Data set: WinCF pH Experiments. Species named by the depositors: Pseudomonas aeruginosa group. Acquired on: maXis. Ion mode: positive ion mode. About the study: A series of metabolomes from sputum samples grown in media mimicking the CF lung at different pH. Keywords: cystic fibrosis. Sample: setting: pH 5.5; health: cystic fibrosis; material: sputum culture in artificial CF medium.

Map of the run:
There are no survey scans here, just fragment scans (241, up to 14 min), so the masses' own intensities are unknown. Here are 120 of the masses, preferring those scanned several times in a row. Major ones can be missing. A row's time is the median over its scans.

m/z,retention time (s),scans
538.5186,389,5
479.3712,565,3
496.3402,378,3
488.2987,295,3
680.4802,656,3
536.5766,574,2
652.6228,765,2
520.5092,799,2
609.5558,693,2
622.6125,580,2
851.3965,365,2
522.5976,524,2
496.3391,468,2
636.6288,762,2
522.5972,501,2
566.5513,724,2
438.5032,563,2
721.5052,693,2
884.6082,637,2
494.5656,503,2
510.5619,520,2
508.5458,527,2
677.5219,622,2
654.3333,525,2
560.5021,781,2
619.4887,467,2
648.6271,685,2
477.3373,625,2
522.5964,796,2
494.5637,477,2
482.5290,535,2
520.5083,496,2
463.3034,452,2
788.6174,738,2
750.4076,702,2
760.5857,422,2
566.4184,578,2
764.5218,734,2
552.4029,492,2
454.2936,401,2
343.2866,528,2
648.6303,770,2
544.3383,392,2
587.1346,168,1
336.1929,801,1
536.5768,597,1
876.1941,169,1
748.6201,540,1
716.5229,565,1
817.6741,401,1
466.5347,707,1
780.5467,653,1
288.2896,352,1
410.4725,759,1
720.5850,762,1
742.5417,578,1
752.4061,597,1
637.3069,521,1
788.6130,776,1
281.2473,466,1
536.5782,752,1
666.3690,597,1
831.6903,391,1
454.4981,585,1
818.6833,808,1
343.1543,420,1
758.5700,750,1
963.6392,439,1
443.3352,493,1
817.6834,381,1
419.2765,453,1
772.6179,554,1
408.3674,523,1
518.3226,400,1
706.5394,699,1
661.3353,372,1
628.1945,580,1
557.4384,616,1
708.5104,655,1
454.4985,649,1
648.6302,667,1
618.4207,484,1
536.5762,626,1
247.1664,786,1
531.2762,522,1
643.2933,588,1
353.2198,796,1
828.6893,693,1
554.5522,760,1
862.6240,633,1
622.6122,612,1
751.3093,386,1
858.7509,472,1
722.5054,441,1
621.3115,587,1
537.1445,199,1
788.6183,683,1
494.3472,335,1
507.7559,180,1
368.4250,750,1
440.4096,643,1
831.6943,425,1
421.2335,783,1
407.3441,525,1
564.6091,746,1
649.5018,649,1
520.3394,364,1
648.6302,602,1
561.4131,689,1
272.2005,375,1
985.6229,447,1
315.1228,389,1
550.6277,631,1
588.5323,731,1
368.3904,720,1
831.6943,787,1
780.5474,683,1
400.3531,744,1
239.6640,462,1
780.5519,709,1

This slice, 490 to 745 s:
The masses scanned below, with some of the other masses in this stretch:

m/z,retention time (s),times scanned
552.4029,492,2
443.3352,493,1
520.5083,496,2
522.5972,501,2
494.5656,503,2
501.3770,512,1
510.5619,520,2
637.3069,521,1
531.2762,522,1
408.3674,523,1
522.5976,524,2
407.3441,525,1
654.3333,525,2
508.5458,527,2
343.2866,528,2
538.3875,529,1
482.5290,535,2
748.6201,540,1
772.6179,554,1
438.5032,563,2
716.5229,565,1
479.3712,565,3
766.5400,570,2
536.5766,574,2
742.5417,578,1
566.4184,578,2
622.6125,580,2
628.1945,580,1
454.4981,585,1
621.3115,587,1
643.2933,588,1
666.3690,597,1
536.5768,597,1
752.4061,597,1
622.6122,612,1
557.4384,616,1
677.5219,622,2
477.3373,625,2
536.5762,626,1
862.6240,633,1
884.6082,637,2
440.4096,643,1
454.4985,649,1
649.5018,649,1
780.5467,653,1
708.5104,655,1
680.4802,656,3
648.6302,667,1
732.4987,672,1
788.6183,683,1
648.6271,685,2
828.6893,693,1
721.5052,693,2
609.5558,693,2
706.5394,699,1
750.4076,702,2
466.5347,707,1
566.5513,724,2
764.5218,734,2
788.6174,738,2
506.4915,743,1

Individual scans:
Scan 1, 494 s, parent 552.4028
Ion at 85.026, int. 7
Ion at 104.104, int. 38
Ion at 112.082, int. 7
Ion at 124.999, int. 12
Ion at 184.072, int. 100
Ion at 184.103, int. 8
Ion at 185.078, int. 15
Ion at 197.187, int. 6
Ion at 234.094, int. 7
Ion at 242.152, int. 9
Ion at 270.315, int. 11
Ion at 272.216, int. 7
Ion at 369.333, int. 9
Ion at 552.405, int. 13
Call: A weak lead: LPC 20:0, C28H58NO7P, [M+H]+. Estimated probability 0.58.
Peak assignments:
  124.999 = C2H6O4P+
  242.152 = C9H25NO4P+
  270.315 = C18H40N+
  552.405 = C28H59NO7P+ (precursor)

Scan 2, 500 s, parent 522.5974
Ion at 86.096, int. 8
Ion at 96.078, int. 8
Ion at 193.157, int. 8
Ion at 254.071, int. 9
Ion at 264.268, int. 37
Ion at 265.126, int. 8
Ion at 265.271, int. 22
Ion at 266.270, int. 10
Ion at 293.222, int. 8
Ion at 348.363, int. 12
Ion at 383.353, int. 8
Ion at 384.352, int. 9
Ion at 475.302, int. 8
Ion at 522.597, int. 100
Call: Best ion formula, uncertain: C36H76N+.

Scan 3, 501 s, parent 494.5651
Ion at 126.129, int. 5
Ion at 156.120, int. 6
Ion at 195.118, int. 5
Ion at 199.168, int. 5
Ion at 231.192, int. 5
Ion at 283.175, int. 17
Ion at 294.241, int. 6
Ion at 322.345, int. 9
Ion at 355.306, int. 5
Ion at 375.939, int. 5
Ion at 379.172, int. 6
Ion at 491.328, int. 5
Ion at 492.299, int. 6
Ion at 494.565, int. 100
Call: Best ion formula, uncertain: C34H72N+. This scan alone may not settle the call.

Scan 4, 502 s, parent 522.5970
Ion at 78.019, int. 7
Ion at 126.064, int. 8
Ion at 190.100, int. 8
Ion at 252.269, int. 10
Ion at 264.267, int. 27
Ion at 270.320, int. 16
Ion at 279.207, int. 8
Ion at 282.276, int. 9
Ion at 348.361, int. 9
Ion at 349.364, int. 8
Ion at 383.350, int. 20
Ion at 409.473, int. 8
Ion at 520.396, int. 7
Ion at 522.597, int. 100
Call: Best ion formula, uncertain: C36H76N+.

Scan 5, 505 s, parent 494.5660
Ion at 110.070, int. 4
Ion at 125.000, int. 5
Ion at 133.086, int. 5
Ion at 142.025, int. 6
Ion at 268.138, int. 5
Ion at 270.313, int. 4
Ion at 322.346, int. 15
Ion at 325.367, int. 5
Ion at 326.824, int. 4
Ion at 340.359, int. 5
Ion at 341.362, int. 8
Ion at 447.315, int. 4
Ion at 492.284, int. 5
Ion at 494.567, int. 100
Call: Best ion formula, uncertain: C34H72N+.

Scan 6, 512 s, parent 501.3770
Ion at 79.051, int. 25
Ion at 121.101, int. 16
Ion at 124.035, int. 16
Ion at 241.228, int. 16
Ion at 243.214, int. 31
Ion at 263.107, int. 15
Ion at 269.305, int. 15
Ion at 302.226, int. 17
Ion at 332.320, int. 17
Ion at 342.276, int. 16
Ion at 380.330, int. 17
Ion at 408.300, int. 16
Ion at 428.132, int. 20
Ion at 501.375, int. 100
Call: Best ion formula, uncertain: C26H54NaO7+. This ion alone may not settle the call. Some main peaks are unassigned, so the spectrum may be mixed.

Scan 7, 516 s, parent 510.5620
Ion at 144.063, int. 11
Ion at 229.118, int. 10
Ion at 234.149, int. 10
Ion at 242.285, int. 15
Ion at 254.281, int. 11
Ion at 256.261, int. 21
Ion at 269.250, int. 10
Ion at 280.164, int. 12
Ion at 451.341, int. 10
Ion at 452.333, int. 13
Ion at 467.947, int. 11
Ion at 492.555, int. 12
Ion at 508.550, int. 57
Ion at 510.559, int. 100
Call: Best ion formula, uncertain: C34H72NO+. This scan alone may not settle the call.

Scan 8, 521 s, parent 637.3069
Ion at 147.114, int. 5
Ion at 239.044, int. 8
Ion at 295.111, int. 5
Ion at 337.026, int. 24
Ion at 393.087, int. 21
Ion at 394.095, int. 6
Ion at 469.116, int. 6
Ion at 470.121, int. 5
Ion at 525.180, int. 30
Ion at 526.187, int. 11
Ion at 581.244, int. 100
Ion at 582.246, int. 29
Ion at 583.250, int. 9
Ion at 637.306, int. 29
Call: Best ion formula, uncertain: C33H51O8P2+. Estimated probability 0.58.
Peak assignments:
  239.044 = C4H17O7P2+
  393.087 = C15H23O8P2+
  469.116 = C21H27O8P2+ (loss of C12H24)
  525.180 = C25H35O8P2+ (loss of C8H16)
  526.187 = C25H36O8P2+•
  581.244 = C29H43O8P2+ (loss of C4H8)
  637.306 = C33H51O8P2+ (precursor)
Ranked candidates for C33H50O8P2 [M+H]+:
  CC(C)(C)c1ccc(OP2(=O)OCC3(CO2)COP(=O)(Oc2ccc(C(C)(C)C)cc2C(C)(C)C)OC3)c(C(C)(C)C)c1 0.47
  other 0.53

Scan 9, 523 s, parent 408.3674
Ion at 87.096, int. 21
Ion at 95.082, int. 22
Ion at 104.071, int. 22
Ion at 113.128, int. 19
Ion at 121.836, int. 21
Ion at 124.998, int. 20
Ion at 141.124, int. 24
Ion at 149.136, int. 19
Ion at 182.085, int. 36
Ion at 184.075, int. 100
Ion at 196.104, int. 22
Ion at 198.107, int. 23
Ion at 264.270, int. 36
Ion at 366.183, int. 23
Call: Small ions: 104.071 C4H10NO2+.

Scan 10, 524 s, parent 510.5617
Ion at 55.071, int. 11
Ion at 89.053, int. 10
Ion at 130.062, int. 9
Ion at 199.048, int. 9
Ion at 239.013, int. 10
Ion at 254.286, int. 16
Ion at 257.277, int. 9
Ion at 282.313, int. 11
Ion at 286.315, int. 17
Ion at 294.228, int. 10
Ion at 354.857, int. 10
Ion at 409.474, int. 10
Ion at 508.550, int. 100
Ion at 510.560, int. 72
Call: Best ion formula, uncertain: C34H72NO+. This scan alone may not settle the call.

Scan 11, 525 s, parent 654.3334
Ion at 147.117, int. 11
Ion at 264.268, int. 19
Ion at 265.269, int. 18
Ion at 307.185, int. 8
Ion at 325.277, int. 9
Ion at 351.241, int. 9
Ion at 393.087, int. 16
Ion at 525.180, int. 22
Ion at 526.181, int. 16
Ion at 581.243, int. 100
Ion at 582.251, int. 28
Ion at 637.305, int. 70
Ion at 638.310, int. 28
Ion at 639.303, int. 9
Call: Best ion formula, uncertain: C33H54NO8P2+. This spectrum alone may not be enough to confirm it. Estimated probability 0.54.
Peak assignments:
  147.117 = C11H15+
  264.268 = C18H34N+
  393.087 = C15H23O8P2+
  525.180 = C25H35O8P2+ (loss of C8H19N)
  581.243 = C29H43O8P2+ (loss of C4H11N)
  582.251 = C29H44O8P2+•
  637.305 = C33H51O8P2+ (loss of NH3)
Ranked candidates for C33H50O8P2 [M+NH4]+:
  CC(C)(C)c1ccc(OP2(=O)OCC3(CO2)COP(=O)(Oc2ccc(C(C)(C)C)cc2C(C)(C)C)OC3)c(C(C)(C)C)c1 0.25
  other 0.75

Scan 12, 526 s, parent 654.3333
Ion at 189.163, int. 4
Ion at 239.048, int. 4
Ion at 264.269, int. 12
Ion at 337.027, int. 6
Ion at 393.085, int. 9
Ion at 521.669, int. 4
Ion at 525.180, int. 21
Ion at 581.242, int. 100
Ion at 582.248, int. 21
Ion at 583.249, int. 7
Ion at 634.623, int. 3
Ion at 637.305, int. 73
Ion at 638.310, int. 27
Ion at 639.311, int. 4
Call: Best ion formula, uncertain: C33H54NO8P2+. This spectrum alone may not be enough to confirm it. Estimated probability 0.62.
Peak assignments:
  189.163 = C14H21+
  264.269 = C18H34N+
  393.085 = C15H23O8P2+
  525.180 = C25H35O8P2+ (loss of C8H19N)
  581.242 = C29H43O8P2+ (loss of C4H11N)
  637.305 = C33H51O8P2+ (loss of NH3)
Ranked candidates for C33H50O8P2 [M+NH4]+:
  CC(C)(C)c1ccc(OP2(=O)OCC3(CO2)COP(=O)(Oc2ccc(C(C)(C)C)cc2C(C)(C)C)OC3)c(C(C)(C)C)c1 0.30
  other 0.70

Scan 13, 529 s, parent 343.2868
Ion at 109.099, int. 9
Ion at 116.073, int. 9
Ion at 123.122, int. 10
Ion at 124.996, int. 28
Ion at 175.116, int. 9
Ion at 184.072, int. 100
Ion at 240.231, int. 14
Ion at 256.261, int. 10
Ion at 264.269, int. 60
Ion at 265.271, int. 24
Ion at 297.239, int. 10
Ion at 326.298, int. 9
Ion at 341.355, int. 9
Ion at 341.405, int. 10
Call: No annotation.

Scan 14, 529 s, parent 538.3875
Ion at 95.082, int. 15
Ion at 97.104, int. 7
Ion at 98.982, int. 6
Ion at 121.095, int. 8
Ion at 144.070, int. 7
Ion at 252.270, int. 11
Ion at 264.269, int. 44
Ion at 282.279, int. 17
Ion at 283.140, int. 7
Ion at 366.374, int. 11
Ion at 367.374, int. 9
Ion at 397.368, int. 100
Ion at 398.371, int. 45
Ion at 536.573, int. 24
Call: Ion formula C27H57NO7P+; adduct and structure open. Estimated probability 0.91.
Peak assignments:
  264.269 = C18H34N+
  282.279 = C18H36NO+
  366.374 = C24H48NO+ (loss of C3H9O6P)
  397.368 = C25H49O3+ (loss of C2H8NO4P)

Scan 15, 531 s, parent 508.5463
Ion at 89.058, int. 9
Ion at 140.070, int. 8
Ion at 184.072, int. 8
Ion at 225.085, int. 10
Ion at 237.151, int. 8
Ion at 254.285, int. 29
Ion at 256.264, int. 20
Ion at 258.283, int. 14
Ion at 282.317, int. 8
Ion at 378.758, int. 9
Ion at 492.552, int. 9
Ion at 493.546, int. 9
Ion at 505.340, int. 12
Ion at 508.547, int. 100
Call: Best ion formula, uncertain: C34H70NO+. This scan alone may not settle the call.

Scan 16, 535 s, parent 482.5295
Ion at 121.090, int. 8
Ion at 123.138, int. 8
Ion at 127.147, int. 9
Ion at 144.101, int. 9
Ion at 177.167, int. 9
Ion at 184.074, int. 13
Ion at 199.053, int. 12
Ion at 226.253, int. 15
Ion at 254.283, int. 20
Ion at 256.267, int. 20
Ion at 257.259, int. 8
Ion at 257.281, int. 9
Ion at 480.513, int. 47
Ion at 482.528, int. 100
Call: Ion formula C32H68NO+; adduct and structure open. This scan alone may not settle the call.

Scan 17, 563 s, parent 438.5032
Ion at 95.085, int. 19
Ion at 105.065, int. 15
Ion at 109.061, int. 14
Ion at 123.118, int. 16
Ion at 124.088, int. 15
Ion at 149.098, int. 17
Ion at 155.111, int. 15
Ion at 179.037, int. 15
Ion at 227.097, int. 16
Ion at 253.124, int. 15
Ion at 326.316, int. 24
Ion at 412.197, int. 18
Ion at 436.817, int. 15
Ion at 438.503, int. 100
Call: Best ion formula, uncertain: C30H64N+. This scan alone may not settle the call. Some main peaks are unassigned, so the spectrum may be mixed.

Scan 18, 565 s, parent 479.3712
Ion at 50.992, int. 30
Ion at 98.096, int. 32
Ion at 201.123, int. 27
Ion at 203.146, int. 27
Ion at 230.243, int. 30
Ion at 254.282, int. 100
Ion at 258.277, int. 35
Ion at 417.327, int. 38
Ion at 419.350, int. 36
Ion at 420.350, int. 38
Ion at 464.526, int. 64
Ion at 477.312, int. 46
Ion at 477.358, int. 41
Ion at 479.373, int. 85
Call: Losses from the precursor: C2H4O2 to 419.350. Small ions: 98.096 C6H12N+.

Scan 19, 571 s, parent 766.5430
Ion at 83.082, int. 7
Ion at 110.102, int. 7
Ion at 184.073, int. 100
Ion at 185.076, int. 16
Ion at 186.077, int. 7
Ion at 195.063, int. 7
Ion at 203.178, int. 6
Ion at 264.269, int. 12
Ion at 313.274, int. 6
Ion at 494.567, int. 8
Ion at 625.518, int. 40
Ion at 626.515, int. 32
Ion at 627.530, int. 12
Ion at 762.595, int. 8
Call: Best ion formula, uncertain: C43H77NO8P+. Estimated probability 0.90. Likely class: Glycerophospholipids. This scan alone may not settle the call.
Peak assignments:
  264.269 = C18H34N+
  313.274 = C19H37O3+
  494.567 = C34H72N+
  625.518 = C41H69O4+ (loss of C2H8NO4P)

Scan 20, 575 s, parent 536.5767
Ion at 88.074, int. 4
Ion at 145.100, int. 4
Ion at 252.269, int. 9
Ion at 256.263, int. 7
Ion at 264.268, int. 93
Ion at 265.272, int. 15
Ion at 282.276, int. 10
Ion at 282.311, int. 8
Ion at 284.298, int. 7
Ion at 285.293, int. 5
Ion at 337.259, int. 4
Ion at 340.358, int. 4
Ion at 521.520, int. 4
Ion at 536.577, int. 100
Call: Best ion formula, uncertain: C36H74NO+. This scan alone may not settle the call. Estimated probability 0.78.
Peak assignments:
  252.269 = C17H34N+
  256.263 = C16H34NO+
  264.268 = C18H34N+
  340.358 = C22H46NO+ (loss of C14H28)
  536.577 = C36H74NO+ (precursor)
Ranked candidates for C36H73NO [M+H]+:
  N-octadecyloctadecanamide, CCCCCCCCCCCCCCCCCCNC(=O)CCCCCCCCCCCCCCCCC 0.15
  16-methyl-N-(16-methylheptadecyl)heptadecanamide, CC(C)CCCCCCCCCCCCCCCNC(=O)CCCCCCCCCCCCCCC(C)C 0.04
  other 0.81

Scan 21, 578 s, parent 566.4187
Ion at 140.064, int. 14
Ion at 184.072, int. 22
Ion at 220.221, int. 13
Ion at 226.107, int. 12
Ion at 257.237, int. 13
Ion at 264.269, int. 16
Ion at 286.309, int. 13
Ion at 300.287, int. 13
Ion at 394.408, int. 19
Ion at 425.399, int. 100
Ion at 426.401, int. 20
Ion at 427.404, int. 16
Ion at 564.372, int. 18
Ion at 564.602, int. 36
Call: Best ion formula, uncertain: C29H61NO7P+.

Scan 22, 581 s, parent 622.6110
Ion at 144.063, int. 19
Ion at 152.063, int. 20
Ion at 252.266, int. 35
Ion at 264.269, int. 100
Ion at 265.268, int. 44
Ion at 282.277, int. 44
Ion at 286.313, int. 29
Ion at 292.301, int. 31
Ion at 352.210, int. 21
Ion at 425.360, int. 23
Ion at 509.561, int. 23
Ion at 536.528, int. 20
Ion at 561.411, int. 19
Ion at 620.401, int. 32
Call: Level 3: Cer 40:1;O2 | C40H79NO3 | [M+H]+.
Peak assignments:
  264.269 = C18H34N+
  292.301 = C20H38N+
  536.528 = C39H68+•

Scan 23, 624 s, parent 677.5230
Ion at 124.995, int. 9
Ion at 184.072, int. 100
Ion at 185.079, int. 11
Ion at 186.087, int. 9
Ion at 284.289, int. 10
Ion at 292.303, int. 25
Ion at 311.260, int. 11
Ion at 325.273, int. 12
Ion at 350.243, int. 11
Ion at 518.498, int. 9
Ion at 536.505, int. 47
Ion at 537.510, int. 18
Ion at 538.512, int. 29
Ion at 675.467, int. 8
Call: Best ion formula, uncertain: C36H74N2O7P+. Estimated probability 0.73.
Peak assignments:
  325.273 = C20H37O3+
  350.243 = C17H37NO4P+
  536.505 = C34H66NO3+ (loss of C2H8NO4P)

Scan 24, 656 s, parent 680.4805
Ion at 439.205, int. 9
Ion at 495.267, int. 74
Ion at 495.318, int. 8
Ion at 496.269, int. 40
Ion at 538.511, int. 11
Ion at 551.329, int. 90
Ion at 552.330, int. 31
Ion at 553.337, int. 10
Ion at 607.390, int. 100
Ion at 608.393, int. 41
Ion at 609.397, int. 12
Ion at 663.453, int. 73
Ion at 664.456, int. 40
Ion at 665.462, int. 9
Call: Likely Tris(2,4-di-tert-butylphenyl)phosphate, CC(C)(C)c1ccc(OP(=O)(Oc2ccc(C(C)(C)C)cc2C(C)(C)C)Oc2ccc(C(C)(C)C)cc2C(C)(C)C)c(C(C)(C)C)c1 (C42H63O4P, [M+NH4]+). Estimated probability 0.78. Likely class: Organic phosphoric acids and derivatives.
Peak assignments:
  439.205 = C26H32O4P+
  495.267 = C30H40O4P+ (loss of C12H27N)
  551.329 = C34H48O4P+ (loss of C8H19N)
  607.390 = C38H56O4P+ (loss of C4H11N)
  663.453 = C42H64O4P+ (loss of NH3)
Ranked candidates for C42H63O4P [M+NH4]+:
  Tris(2,4-di-tert-butylphenyl)phosphate, CC(C)(C)c1ccc(OP(=O)(Oc2ccc(C(C)(C)C)cc2C(C)(C)C)Oc2ccc(C(C)(C)C)cc2C(C)(C)C)c(C(C)(C)C)c1 0.78
  other 0.22

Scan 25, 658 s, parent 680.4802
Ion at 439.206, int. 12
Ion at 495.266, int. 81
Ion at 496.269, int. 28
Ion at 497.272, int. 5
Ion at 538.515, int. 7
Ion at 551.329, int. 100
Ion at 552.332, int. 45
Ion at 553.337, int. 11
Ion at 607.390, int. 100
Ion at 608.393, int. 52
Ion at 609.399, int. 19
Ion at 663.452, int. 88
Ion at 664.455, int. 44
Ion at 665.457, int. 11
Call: Likely Tris(2,4-di-tert-butylphenyl)phosphate, CC(C)(C)c1ccc(OP(=O)(Oc2ccc(C(C)(C)C)cc2C(C)(C)C)Oc2ccc(C(C)(C)C)cc2C(C)(C)C)c(C(C)(C)C)c1 (C42H63O4P, [M+NH4]+). Estimated probability 0.82.
Peak assignments:
  495.266 = C30H40O4P+ (loss of C12H27N)
  551.329 = C34H48O4P+ (loss of C8H19N)
  607.390 = C38H56O4P+ (loss of C4H11N)
  663.452 = C42H64O4P+ (loss of NH3)
Ranked candidates for C42H63O4P [M+NH4]+:
  Tris(2,4-di-tert-butylphenyl)phosphate, CC(C)(C)c1ccc(OP(=O)(Oc2ccc(C(C)(C)C)cc2C(C)(C)C)Oc2ccc(C(C)(C)C)cc2C(C)(C)C)c(C(C)(C)C)c1 0.82
  other 0.18

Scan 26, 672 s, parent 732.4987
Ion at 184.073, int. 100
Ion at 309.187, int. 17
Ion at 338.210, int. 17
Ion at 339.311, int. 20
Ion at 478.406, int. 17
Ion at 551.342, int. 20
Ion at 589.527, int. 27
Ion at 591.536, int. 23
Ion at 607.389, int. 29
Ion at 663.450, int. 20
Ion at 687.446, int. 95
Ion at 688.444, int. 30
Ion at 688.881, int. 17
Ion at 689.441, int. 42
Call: Level 3: PC O-34:8 | C42H70NO7P | [M+H]+. Sum composition; the individual chains are not resolved.
Peak assignments:
  478.406 = C33H52NO+
  688.444 = C40H65O7P+•
  689.441 = C39H64NO7P+•

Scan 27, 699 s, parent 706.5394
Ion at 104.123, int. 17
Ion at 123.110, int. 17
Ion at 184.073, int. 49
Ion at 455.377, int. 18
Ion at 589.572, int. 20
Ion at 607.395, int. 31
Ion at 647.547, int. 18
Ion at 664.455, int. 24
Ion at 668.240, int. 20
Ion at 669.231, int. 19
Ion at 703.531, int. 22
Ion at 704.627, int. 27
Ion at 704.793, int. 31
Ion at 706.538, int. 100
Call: Level 3: PC 30:0 | C38H76NO8P | [M+H]+.

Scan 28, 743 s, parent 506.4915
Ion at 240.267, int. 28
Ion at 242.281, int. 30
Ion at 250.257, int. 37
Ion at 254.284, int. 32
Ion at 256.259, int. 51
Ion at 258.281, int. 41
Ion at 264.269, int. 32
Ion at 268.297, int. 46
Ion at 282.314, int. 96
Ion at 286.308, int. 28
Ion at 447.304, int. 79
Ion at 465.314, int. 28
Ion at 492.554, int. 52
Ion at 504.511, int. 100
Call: Lipid: Cer 18:1;O2/15:0 (C33H65NO3, [M+H-H2O]+).
Peak assignments:
  254.284 = C17H36N+
  258.281 = C16H36NO+
  264.269 = C18H34N+
  282.314 = C19H40N+

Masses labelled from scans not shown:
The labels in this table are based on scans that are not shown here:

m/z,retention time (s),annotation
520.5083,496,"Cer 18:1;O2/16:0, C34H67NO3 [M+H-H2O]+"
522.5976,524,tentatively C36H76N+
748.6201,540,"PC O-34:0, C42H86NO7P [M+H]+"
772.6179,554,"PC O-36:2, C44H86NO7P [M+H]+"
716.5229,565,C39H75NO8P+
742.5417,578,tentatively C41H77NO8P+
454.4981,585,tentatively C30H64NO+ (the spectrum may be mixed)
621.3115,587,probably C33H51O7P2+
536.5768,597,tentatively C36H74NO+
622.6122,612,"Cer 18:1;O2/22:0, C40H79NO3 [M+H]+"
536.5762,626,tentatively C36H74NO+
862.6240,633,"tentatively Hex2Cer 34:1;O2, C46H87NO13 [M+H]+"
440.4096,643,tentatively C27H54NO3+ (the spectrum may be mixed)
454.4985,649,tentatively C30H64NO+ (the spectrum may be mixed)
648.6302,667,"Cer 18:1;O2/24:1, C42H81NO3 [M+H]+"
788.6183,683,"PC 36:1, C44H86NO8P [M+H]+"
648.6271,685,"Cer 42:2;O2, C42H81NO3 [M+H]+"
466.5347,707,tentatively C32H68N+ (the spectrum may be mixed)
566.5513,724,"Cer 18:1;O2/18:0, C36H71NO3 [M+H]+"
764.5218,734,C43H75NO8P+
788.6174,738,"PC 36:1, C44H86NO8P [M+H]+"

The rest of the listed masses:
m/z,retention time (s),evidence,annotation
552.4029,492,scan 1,"tentatively LPC 20:0, C28H58NO7P [M+H]+"
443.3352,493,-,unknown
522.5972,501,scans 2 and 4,tentatively C36H76N+
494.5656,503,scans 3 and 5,tentatively C34H72N+
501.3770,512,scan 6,tentatively C26H54NaO7+ (the spectrum may be mixed)
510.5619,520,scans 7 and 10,tentatively C34H72NO+
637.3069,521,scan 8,tentatively C33H51O8P2+
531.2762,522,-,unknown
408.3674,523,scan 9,unknown
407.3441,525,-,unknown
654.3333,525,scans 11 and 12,tentatively C33H54NO8P2+
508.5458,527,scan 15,tentatively C34H70NO+
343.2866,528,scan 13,unknown
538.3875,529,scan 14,C27H57NO7P+
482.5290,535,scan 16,probably C32H68NO+
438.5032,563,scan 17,tentatively C30H64N+ (the spectrum may be mixed)
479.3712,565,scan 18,unknown
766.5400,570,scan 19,tentatively C43H77NO8P+
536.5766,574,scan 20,tentatively C36H74NO+
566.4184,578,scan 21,tentatively C29H61NO7P+
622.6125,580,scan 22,"Cer 40:1;O2, C40H79NO3 [M+H]+"
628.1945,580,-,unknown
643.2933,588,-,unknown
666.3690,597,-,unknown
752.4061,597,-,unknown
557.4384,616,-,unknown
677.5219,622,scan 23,tentatively C36H74N2O7P+
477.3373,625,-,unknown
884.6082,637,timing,probably [M+Na]+ of the molecule that gives 862.6240 (tentatively Hex2Cer 34:1;O2)
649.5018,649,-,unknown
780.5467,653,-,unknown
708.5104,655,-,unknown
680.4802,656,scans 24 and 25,"likely Tris(2,4-di-tert-butylphenyl)phosphate, C42H63O4P [M+NH4]+, usually a lab contaminant"
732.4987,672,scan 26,"PC O-34:8, C42H70NO7P [M+H]+"
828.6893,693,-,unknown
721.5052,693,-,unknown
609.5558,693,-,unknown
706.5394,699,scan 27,"PC 30:0, C38H76NO8P [M+H]+"
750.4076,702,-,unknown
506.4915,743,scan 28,"Cer 18:1;O2/15:0, C33H65NO3 [M+H-H2O]+"

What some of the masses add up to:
- At 633 s, 2 masses probably come from one molecule, tentatively Hex2Cer 34:1;O2 (C46H87NO13): 862.6240 [M+H]+ and 884.6082 [M+Na]+.